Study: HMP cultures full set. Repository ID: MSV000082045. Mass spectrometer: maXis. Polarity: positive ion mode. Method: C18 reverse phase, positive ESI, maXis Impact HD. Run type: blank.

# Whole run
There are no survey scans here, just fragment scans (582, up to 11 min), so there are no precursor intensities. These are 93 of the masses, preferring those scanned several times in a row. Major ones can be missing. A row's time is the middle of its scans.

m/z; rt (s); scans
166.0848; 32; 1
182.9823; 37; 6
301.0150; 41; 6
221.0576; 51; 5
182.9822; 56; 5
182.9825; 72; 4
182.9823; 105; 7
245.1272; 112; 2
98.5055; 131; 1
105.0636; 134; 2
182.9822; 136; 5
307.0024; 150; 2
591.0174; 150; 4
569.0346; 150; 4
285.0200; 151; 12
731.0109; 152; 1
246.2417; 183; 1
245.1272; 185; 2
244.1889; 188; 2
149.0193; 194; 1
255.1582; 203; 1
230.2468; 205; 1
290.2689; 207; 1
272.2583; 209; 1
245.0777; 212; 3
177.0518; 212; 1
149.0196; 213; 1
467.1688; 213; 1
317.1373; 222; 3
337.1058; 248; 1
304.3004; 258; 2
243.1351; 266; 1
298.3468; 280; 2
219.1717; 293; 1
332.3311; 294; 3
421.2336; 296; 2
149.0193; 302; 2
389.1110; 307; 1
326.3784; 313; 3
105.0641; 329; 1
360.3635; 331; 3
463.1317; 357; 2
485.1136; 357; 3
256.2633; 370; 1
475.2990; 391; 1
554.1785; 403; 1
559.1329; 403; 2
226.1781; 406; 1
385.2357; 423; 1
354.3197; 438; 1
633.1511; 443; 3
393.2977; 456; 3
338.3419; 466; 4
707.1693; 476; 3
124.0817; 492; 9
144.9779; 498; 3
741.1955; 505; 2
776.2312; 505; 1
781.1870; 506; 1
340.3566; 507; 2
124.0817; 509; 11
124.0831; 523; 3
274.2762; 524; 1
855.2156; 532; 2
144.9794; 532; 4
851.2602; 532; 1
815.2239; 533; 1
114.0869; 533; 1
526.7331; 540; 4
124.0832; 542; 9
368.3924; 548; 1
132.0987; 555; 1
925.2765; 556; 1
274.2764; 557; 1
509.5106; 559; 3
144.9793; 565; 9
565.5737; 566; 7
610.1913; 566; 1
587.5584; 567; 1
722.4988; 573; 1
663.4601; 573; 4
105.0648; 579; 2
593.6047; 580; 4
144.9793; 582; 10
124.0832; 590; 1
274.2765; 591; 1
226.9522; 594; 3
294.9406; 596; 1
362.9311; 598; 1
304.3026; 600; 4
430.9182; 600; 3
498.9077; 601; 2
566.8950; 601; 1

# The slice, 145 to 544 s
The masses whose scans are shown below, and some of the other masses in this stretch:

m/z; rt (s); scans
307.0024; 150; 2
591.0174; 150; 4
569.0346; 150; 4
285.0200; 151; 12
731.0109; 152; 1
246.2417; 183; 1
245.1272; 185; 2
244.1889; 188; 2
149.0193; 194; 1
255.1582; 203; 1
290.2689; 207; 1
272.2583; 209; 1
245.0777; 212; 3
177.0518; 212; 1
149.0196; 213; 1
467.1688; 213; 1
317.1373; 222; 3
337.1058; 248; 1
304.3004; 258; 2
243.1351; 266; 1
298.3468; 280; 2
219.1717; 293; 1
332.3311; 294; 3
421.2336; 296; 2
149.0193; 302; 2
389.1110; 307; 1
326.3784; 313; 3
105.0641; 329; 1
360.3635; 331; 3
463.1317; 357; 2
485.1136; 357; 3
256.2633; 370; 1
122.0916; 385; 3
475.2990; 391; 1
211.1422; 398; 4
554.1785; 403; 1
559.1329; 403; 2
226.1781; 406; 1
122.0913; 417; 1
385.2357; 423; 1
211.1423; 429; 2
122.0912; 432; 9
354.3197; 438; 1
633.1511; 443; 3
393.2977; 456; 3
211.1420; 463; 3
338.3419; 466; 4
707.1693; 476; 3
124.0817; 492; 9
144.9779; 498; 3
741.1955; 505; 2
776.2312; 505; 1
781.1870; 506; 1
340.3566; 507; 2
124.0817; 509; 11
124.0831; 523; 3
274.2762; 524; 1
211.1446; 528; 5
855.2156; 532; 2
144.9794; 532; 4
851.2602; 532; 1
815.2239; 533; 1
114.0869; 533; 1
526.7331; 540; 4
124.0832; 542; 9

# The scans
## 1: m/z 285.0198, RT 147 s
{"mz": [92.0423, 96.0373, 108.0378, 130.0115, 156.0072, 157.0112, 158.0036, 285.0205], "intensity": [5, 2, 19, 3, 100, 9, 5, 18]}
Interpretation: Tentatively Sulfachloropyridazine, Nc1ccc(S(=O)(=O)Nc2ccc(Cl)nn2)cc1 (C10H9ClN4O2S, [M+H]+). (p = 0.65).
Structure candidates for C10H9ClN4O2S [M+H]+, most likely first:
- 0.65 Sulfachloropyridazine, Nc1ccc(S(=O)(=O)Nc2ccc(Cl)nn2)cc1
- 0.35 something else

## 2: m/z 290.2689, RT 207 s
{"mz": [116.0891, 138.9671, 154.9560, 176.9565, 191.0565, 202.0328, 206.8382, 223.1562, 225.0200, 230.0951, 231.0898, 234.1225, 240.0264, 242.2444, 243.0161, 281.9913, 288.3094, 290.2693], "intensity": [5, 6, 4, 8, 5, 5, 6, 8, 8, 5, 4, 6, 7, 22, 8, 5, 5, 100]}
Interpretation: Tentative composition C16H36NO3+. A better scan would help confirm this.

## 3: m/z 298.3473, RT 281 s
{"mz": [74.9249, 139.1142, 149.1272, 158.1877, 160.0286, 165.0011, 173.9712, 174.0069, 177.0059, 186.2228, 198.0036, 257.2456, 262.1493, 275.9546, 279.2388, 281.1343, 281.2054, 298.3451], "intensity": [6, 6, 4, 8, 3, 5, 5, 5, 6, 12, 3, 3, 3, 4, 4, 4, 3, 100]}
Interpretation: Tentative composition C20H44N+.

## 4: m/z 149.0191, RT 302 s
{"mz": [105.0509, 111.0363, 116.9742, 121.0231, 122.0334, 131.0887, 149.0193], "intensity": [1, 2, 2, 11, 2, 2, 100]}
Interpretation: Losses from the precursor: CO to 121.0231. Tentative formulas, best first: C3H5N2O5+ 0.14. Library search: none.

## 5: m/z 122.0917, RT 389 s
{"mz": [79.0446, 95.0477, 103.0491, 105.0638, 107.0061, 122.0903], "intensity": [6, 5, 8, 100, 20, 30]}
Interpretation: Losses from the precursor: NH3 to 105.0638. Formula: undetermined. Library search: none.

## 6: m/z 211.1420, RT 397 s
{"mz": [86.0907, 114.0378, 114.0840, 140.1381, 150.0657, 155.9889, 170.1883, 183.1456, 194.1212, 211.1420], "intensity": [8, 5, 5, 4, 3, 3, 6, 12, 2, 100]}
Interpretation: Tentative composition C9H20N2NaO2+. A better scan would help confirm this.

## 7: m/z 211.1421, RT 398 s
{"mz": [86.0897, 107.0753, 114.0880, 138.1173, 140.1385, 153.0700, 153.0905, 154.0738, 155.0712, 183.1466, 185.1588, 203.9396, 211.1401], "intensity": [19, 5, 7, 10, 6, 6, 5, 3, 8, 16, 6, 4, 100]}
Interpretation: Tentative composition C9H20N2NaO2+. A better scan would help confirm this.

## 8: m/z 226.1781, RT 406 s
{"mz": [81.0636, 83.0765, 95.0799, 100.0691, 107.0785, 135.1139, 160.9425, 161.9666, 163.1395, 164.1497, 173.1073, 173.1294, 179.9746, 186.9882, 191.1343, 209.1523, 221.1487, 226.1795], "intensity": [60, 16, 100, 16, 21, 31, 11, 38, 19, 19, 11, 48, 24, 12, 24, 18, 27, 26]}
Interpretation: Tentative composition C13H24NO2+. A better scan would help confirm this. Some main peaks are unassigned, so the spectrum may be mixed.

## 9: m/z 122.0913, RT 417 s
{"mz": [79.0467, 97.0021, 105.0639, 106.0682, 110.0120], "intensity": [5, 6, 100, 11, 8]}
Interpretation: Tentative composition C3H12N3O2+. A better scan would help confirm this.

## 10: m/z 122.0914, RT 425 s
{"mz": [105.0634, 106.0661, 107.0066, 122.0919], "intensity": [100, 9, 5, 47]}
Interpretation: Tentative composition C3H12N3O2+. A better scan would help confirm this.

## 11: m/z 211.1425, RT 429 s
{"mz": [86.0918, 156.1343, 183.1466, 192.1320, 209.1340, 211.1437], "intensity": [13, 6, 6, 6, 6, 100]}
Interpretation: Ion formula C11H19N2O2+; adduct and structure open. A better scan would help confirm this.

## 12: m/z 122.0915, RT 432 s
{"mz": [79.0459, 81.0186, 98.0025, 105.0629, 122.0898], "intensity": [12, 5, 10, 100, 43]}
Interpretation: Tentative composition C3H12N3O2+. A better scan would help confirm this.

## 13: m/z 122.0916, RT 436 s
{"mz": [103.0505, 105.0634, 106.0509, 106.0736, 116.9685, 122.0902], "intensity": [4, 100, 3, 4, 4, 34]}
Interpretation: Tentative composition C3H12N3O2+. A better scan would help confirm this.

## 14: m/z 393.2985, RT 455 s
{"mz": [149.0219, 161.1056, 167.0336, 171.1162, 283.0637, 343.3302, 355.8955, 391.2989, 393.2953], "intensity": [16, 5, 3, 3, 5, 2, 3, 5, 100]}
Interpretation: Tentative composition C22H42NaO4+. A better scan would help confirm this.

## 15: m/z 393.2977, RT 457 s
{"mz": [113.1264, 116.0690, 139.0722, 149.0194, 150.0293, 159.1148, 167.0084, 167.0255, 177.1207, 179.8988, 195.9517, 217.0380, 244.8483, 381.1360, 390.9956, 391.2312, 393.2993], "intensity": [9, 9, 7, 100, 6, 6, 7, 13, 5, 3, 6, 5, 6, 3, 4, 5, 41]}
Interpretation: C22H42NaO4+; most likely C22H42O4 as [M+Na]+. No structure assigned. A better scan would help confirm this. (p = 0.78).
Structure candidates for C22H42O4 [M+Na]+, most likely first:
- 0.16 Dioctyl adipate, CCCCCCCCOC(=O)CCCCC(=O)OCCCCCCCC
- 0.84 something else
Assigned peaks:
- m/z 139.0722 C6H12NaO2+
- m/z 393.2993 C22H42NaO4+ precursor

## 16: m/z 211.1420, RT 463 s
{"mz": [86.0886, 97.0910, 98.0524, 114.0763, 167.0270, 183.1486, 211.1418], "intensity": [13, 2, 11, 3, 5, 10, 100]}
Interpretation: Tentative composition C9H20N2NaO2+. A better scan would help confirm this.

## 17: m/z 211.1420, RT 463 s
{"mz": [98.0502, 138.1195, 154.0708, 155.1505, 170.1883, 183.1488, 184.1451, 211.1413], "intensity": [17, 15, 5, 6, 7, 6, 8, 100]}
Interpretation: Tentative composition C9H20N2NaO2+. A better scan would help confirm this.

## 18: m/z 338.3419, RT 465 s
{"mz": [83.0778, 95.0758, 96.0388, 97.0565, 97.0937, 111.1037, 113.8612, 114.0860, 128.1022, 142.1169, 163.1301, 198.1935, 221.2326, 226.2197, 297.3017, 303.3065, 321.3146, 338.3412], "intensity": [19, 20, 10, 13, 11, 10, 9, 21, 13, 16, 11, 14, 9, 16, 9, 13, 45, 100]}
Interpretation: Tentative composition C22H44NO+.

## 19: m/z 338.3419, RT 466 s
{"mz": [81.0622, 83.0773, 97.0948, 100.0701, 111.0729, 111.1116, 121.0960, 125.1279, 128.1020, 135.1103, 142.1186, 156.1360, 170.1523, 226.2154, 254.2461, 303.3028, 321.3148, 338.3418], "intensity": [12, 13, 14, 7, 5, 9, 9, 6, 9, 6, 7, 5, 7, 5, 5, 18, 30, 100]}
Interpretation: Tentatively the lipid FA 22:1 amide (C22H43NO, [M+H]+).

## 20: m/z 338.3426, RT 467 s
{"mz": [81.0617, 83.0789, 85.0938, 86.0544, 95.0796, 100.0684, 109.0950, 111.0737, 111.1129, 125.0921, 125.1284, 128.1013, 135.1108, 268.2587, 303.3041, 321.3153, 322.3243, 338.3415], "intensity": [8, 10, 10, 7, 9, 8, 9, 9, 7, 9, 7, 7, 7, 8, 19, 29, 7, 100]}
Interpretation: Tentatively the lipid FA 22:1 amide (C22H43NO, [M+H]+).

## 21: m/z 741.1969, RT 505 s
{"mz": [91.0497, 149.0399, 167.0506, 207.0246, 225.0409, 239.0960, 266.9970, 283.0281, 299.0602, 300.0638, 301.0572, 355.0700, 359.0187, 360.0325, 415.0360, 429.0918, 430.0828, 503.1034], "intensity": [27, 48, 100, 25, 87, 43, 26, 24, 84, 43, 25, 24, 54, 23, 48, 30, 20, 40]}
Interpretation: Likely siloxane background ion. A better scan would help confirm this. (p = 0.93)

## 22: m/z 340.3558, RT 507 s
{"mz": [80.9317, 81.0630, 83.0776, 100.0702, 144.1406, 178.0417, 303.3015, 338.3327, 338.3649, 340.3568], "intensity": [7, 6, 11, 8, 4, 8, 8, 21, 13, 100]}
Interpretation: Tentative composition C22H46NO+. A better scan would help confirm this.

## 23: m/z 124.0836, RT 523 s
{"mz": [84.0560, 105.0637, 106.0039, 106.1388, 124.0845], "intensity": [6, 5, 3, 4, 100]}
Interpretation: Tentative composition C4H11N3Na+. A better scan would help confirm this.

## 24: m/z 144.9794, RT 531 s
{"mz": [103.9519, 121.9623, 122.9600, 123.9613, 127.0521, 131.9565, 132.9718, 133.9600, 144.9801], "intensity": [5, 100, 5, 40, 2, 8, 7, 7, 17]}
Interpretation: Likely inorganic or metal-containing ion. A better scan would help confirm this. (p = 0.76)

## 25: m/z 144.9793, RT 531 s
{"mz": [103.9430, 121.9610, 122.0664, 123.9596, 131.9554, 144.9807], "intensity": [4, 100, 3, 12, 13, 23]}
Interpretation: Likely inorganic or metal-containing ion. A better scan would help confirm this. (p = 0.74)

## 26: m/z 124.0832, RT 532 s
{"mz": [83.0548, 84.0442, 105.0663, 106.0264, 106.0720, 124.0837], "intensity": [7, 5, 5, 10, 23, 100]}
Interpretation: Losses from the precursor: H2O to 106.0720. Formula: undetermined. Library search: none.

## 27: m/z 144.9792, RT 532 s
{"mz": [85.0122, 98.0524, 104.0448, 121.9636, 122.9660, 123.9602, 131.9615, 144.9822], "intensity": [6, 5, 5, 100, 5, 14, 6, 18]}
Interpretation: Likely inorganic or metal-containing ion. A better scan would help confirm this. (p = 0.74)

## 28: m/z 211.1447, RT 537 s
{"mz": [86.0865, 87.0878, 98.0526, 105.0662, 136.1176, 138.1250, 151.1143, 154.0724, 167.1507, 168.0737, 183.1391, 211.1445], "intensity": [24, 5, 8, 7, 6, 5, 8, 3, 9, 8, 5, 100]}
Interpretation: Tentative composition C11H19N2O2+. A better scan would help confirm this.

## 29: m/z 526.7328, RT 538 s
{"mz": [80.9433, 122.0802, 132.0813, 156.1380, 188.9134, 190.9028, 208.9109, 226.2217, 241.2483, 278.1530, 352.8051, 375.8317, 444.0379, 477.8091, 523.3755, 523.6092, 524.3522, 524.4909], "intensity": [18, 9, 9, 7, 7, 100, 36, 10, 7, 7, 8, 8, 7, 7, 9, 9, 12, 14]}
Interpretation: Formula: undetermined. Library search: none.

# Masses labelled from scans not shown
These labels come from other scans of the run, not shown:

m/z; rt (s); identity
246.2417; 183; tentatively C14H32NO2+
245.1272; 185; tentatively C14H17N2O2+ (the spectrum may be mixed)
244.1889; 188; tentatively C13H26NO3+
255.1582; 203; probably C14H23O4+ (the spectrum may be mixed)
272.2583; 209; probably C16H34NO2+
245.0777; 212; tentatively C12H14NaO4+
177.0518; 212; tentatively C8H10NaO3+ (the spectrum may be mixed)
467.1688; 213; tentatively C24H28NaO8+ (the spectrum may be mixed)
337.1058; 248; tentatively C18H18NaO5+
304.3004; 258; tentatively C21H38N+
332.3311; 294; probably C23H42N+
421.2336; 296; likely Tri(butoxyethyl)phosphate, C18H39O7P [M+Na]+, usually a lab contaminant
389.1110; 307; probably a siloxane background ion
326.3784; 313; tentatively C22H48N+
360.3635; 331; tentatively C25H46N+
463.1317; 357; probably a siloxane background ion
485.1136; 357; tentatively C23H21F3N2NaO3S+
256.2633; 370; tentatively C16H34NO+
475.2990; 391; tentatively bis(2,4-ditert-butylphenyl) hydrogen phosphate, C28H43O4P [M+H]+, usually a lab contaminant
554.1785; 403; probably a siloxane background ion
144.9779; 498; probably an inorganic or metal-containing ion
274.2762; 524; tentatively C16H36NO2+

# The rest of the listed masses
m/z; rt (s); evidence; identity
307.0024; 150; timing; probably [M+Na]+ of the molecule that gives 285.0200 (tentatively Sulfachloropyridazine), often an added standard
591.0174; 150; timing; probably [2M+Na]+ of the molecule that gives 285.0200 (tentatively Sulfachloropyridazine), often an added standard
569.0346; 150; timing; probably [2M+H]+ of the molecule that gives 285.0200 (tentatively Sulfachloropyridazine), often an added standard
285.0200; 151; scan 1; tentatively Sulfachloropyridazine, C10H9ClN4O2S [M+H]+, often an added standard
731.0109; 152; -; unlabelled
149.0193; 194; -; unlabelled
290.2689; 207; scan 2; tentatively C16H36NO3+
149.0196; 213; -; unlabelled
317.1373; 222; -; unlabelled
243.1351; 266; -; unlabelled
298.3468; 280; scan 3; tentatively C20H44N+
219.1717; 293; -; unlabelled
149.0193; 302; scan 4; unlabelled
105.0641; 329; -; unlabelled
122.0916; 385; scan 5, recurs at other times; unlabelled (perhaps background, or a peak's tail)
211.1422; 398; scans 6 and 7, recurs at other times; tentatively C9H20N2NaO2+ (perhaps background, or a peak's tail)
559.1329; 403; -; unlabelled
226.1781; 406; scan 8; tentatively C13H24NO2+ (the spectrum may be mixed)
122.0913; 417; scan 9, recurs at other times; tentatively C3H12N3O2+ (perhaps background, or a peak's tail)
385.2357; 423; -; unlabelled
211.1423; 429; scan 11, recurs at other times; probably C11H19N2O2+ (perhaps background, or a peak's tail)
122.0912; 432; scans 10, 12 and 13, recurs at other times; tentatively C3H12N3O2+ (perhaps background, or a peak's tail)
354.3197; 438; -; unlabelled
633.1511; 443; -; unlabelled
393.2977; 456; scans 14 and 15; probably C22H42O4 [M+Na]+
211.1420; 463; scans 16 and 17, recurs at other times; tentatively C9H20N2NaO2+ (perhaps background, or a peak's tail)
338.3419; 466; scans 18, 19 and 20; tentatively FA 22:1 amide, C22H43NO [M+H]+, usually a lab contaminant
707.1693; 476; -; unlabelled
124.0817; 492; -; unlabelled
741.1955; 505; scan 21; probably a siloxane background ion
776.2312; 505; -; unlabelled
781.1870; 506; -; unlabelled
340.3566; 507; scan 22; tentatively C22H46NO+
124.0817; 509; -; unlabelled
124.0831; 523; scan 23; tentatively C4H11N3Na+
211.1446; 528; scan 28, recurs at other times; tentatively C11H19N2O2+ (perhaps background, or a peak's tail)
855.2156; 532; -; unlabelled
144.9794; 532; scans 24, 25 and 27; probably an inorganic or metal-containing ion
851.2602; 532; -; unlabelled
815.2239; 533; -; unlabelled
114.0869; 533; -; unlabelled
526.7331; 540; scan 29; unlabelled
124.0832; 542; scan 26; unlabelled

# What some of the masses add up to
- At 151 s, 4 masses probably come from one molecule, tentatively Sulfachloropyridazine (C10H9ClN4O2S), often an added standard: 285.0200 [M+H]+, 307.0024 [M+Na]+, 569.0346 [2M+H]+ and 591.0174 [2M+Na]+.